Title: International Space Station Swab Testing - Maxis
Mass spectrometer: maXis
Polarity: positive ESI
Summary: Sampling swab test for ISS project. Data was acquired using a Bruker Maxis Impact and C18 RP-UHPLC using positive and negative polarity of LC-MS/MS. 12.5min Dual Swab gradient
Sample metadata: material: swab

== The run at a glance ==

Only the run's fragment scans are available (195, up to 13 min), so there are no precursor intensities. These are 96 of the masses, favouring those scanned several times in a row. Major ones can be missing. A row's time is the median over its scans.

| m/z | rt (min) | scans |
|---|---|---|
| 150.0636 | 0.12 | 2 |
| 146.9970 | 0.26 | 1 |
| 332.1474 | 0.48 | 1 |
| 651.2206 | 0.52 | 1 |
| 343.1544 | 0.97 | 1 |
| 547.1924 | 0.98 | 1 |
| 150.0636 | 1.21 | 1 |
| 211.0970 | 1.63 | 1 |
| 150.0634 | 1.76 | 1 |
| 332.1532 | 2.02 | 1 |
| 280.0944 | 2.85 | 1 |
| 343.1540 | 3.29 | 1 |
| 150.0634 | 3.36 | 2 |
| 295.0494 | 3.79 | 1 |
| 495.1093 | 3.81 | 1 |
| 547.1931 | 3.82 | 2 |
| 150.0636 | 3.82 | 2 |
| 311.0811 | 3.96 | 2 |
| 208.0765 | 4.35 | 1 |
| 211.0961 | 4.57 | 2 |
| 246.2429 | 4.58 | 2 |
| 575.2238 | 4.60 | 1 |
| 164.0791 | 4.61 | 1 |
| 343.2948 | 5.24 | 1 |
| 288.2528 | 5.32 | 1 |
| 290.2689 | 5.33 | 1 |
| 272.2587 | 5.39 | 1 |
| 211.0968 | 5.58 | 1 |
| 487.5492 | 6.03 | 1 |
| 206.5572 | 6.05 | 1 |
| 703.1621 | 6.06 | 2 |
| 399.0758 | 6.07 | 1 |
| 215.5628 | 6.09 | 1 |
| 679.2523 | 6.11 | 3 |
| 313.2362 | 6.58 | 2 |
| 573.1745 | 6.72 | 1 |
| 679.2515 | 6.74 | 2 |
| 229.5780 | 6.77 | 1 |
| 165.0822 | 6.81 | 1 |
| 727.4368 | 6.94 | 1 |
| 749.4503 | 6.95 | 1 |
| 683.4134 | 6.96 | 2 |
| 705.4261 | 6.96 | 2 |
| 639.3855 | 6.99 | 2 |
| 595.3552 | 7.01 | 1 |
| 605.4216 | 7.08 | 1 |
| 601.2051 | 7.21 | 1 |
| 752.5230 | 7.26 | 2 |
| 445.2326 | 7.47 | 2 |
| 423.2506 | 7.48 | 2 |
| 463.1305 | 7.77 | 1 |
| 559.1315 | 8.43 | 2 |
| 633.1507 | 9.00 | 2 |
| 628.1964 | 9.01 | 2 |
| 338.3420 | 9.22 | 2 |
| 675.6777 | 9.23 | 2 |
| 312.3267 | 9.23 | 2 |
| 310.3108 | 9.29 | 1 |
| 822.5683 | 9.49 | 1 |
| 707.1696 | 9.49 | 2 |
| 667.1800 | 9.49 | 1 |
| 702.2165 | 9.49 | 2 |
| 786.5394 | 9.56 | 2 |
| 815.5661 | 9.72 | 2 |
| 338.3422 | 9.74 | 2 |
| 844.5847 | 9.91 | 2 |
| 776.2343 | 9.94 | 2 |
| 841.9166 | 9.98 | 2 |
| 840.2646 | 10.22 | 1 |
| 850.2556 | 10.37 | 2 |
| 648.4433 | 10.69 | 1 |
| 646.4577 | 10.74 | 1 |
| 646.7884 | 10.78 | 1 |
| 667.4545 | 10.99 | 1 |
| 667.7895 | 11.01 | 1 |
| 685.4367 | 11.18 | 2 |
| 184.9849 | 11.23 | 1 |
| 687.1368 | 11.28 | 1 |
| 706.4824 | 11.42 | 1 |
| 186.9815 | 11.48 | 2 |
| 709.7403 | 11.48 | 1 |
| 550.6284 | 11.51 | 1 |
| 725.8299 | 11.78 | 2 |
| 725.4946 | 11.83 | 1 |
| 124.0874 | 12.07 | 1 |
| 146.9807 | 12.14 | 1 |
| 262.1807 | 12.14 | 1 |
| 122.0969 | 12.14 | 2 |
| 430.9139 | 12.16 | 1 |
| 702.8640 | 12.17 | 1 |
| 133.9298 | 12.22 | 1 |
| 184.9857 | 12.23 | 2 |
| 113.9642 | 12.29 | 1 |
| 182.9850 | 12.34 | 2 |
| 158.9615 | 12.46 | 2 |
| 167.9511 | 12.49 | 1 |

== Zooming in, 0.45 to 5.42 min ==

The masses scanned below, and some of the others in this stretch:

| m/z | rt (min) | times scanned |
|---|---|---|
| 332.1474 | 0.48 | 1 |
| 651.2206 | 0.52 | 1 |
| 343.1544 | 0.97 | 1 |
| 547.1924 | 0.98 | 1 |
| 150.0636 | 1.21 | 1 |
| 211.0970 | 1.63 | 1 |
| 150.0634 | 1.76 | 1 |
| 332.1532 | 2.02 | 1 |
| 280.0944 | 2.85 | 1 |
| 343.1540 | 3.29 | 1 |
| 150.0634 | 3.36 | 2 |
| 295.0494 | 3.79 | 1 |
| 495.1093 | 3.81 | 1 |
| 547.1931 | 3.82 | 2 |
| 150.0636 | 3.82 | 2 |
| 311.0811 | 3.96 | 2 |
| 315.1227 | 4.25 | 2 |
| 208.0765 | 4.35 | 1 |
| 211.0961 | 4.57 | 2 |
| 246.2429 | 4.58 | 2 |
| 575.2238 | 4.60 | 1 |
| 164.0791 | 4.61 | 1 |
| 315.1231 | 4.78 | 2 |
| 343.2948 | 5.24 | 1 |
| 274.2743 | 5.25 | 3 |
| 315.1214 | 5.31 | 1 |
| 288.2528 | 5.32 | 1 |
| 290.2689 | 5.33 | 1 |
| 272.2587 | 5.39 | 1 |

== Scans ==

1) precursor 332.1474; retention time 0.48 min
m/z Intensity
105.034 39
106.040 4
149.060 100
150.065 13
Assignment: [M+NH4]+ of C18H18O5: Diethylene glycol dibenzoate, O=C(OCCOCCOC(=O)c1ccccc1)c1ccccc1. Confidence 0.97. Class: Benzene and substituted derivatives.
Ranked candidates for C18H18O5 [M+NH4]+:
- Diethylene glycol dibenzoate, O=C(OCCOCCOC(=O)c1ccccc1)c1ccccc1 0.97
- none of these 0.03
Annotated peaks:
- 149.060: C9H9O2+ (piece *CCOC(=O)c1ccccc1)
- 105.034: C7H5O+ benzoyl

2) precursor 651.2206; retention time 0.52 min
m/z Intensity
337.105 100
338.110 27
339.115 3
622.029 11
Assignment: Elutes with scan 1, and together they fit one molecule, C18H18O5, as [M+NH4]+ there and [2M+Na]+ here. That would make the ion C36H36NaO10+.

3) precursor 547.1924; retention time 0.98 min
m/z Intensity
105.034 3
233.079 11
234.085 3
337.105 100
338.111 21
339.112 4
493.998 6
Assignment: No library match. Candidate ion formulas, none certain: C26H31N2O11+ 0.11.

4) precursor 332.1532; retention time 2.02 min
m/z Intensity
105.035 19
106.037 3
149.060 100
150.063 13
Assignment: [M+NH4]+ of C18H18O5: Diethylene glycol dibenzoate, O=C(OCCOCCOC(=O)c1ccccc1)c1ccccc1. Confidence 0.97. Class: Benzene and substituted derivatives.
Ranked candidates for C18H18O5 [M+NH4]+:
- Diethylene glycol dibenzoate, O=C(OCCOCCOC(=O)c1ccccc1)c1ccccc1 0.97
- none of these 0.03
Annotated peaks:
- 149.060: C9H9O2+ (piece *CCOC(=O)c1ccccc1)
- 105.035: C7H5O+ benzoyl

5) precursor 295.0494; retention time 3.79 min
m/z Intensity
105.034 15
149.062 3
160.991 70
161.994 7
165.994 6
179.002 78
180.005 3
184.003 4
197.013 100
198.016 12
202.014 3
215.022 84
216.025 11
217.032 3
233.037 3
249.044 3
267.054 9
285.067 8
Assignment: Likely metal adduct ion. Confidence 0.59.

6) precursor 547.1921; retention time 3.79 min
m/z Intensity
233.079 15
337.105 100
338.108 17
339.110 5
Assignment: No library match. Candidate ion formulas, none certain: C26H31N2O11+ 0.10.

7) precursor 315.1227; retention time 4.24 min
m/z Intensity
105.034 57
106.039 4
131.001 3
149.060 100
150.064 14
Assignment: [M+H]+ of C18H18O5; best candidate, uncertain: Diethylene glycol dibenzoate, O=C(OCCOCCOC(=O)c1ccccc1)c1ccccc1. Confidence 0.67.
Ranked candidates for C18H18O5 [M+H]+:
- Diethylene glycol dibenzoate, O=C(OCCOCCOC(=O)c1ccccc1)c1ccccc1 0.67
- none of these 0.33
Annotated peaks:
- 149.060: C9H9O2+
- 105.034: C7H5O+

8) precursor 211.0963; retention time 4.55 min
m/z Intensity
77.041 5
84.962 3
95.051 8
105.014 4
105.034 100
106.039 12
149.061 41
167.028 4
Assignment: Tentatively 2-(2-Hydroxyethoxy)ethyl benzoate, O=C(OCCOCCO)c1ccccc1 or a related isomer (C11H14O4, [M+H]+). Confidence 0.52. Class: Benzene and substituted derivatives.
Ranked candidates for C11H14O4 [M+H]+:
- 2-(2-Hydroxyethoxy)ethyl benzoate, O=C(OCCOCCO)c1ccccc1 0.43
- none of these 0.57
Annotated peaks:
- 149.061: C9H9O2+
- 105.034: C7H5O+
- 95.051: C6H7O+

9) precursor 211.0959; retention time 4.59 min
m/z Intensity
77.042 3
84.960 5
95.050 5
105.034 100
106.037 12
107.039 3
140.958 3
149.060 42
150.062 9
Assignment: Tentatively 2-(2-Hydroxyethoxy)ethyl benzoate, O=C(OCCOCCO)c1ccccc1 or a related isomer (C11H14O4, [M+H]+). Confidence 0.52. Class: Benzene and substituted derivatives.
Ranked candidates for C11H14O4 [M+H]+:
- 2-(2-Hydroxyethoxy)ethyl benzoate, O=C(OCCOCCO)c1ccccc1 0.44
- none of these 0.56
Annotated peaks:
- 149.060: C9H9O2+
- 105.034: C7H5O+
- 95.050: C6H7O+

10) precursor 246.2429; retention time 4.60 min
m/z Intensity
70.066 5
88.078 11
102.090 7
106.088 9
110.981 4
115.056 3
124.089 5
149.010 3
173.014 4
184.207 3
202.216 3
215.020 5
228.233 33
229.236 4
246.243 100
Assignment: Composition C14H32NO2+; not identified further. Confidence 1.00.
Annotated peaks:
- 246.243: precursor
- 228.233: C14H30NO+
- 202.216: C12H28NO+
- 184.207: C12H26N+

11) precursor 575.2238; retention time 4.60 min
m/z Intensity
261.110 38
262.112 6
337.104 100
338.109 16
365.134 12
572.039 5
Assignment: Ion formula probably C31H36NaO9+. Confidence 0.60.
Annotated peaks:
- 365.134: C20H22NaO5+
- 337.104: C18H18NaO5+

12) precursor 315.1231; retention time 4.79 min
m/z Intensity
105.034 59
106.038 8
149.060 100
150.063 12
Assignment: [M+H]+ of C18H18O5; best candidate, uncertain: Diethylene glycol dibenzoate, O=C(OCCOCCOC(=O)c1ccccc1)c1ccccc1. Confidence 0.67.
Ranked candidates for C18H18O5 [M+H]+:
- Diethylene glycol dibenzoate, O=C(OCCOCCOC(=O)c1ccccc1)c1ccccc1 0.67
- none of these 0.33
Annotated peaks:
- 149.060: C9H9O2+
- 105.034: C7H5O+

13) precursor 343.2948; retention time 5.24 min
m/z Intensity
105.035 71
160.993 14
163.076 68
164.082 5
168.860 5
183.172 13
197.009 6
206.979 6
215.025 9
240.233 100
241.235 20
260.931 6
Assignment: Composition C19H39N2O3+; not identified further. Confidence 1.00. Class: Carboxylic acids and derivatives.
Annotated peaks:
- 240.233: C15H30NO+
- 163.076: C10H11O2+
- 105.035: C7H5O+

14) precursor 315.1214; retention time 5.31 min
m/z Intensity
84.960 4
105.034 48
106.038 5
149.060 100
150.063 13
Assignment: [M+H]+ of C18H18O5; best candidate, uncertain: Diethylene glycol dibenzoate, O=C(OCCOCCOC(=O)c1ccccc1)c1ccccc1. A better scan would help confirm this. Confidence 0.69.
Ranked candidates for C18H18O5 [M+H]+:
- Diethylene glycol dibenzoate, O=C(OCCOCCOC(=O)c1ccccc1)c1ccccc1 0.69
- none of these 0.31
Annotated peaks:
- 149.060: C9H9O2+
- 105.034: C7H5O+

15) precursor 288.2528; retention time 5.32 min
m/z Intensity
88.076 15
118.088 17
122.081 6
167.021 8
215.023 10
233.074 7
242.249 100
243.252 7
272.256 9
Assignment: Likely formula C16H33NO3 ([M+H]+, ion C16H34NO3+). Confidence 0.93. Class: Carboxylic acids and derivatives.
Ranked candidates for C16H33NO3 [M+H]+:
- 2-[dodecyl(2-hydroxyethyl)amino]acetic acid, CCCCCCCCCCCCN(CCO)CC(=O)O 0.12
- none of these 0.88
Annotated peaks:
- 242.249: C15H32NO+
- 122.081: C4H12NO3+
- 118.088: C5H12NO2+
- 88.076: C4H10NO+

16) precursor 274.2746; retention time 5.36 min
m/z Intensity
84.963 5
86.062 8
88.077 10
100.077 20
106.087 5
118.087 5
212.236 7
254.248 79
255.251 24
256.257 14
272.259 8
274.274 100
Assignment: Composition C16H36NO2+; not identified further.

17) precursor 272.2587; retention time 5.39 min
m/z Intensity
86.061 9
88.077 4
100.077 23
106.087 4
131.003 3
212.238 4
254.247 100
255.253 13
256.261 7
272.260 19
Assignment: Likely formula C16H33NO2 ([M+H]+, ion C16H34NO2+). Confidence 0.80.
Ranked candidates for C16H33NO2 [M+H]+:
- CCCCCCCCCCCCN1CCOC(O)C1 (in silico) 0.11
- none of these 0.89
Annotated peaks:
- 272.260: precursor
- 254.247: C16H32NO+
- 106.087: C4H12NO2+
- 100.077: C5H10NO+
- 86.061: C4H8NO+

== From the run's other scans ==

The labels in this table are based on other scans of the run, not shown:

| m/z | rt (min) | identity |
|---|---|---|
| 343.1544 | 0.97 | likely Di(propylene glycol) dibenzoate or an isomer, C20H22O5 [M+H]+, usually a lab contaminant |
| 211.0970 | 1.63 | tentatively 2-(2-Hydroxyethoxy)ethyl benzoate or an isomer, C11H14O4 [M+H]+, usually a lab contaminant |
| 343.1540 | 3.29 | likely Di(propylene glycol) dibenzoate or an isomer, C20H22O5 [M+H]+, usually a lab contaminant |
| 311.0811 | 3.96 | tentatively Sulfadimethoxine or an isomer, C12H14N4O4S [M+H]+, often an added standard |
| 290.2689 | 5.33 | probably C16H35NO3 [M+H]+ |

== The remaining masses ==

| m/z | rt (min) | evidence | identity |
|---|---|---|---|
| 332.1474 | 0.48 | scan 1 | Diethylene glycol dibenzoate, C18H18O5 [M+NH4]+, usually a lab contaminant |
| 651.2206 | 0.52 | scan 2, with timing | probably [2M+Na]+ of the molecule that gives 332.1474 (Diethylene glycol dibenzoate), usually a lab contaminant |
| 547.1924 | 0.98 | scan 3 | unknown |
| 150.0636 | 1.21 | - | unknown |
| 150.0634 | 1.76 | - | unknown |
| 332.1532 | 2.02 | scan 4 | Diethylene glycol dibenzoate, C18H18O5 [M+NH4]+, usually a lab contaminant |
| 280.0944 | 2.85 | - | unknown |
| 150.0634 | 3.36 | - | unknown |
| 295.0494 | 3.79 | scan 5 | probably a metal adduct ion |
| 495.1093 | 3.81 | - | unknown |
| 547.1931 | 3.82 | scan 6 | unknown |
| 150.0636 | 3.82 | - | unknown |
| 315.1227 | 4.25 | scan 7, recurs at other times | tentatively Diethylene glycol dibenzoate, C18H18O5 [M+H]+, usually a lab contaminant (perhaps background, or a peak's tail) |
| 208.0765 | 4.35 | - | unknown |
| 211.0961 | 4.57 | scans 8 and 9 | tentatively 2-(2-Hydroxyethoxy)ethyl benzoate or an isomer, C11H14O4 [M+H]+, usually a lab contaminant |
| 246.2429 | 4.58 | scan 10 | C14H32NO2+ |
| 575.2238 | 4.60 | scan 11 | tentatively C31H36NaO9+ |
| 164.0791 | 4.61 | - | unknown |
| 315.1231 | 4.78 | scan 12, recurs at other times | tentatively Diethylene glycol dibenzoate, C18H18O5 [M+H]+, usually a lab contaminant (perhaps background, or a peak's tail) |
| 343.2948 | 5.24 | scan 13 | C19H39N2O3+ |
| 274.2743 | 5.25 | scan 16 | probably C16H36NO2+ |
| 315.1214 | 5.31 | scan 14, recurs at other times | tentatively Diethylene glycol dibenzoate, C18H18O5 [M+H]+, usually a lab contaminant (perhaps background, or a peak's tail) |
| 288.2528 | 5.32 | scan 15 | probably C16H33NO3 [M+H]+ |
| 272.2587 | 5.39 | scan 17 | probably C16H33NO2 [M+H]+ |

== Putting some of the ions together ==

- At 0.48 min, 2 masses probably come from one molecule, Diethylene glycol dibenzoate (C18H18O5), usually a lab contaminant: 332.1474 [M+NH4]+ and 651.2206 [2M+Na]+.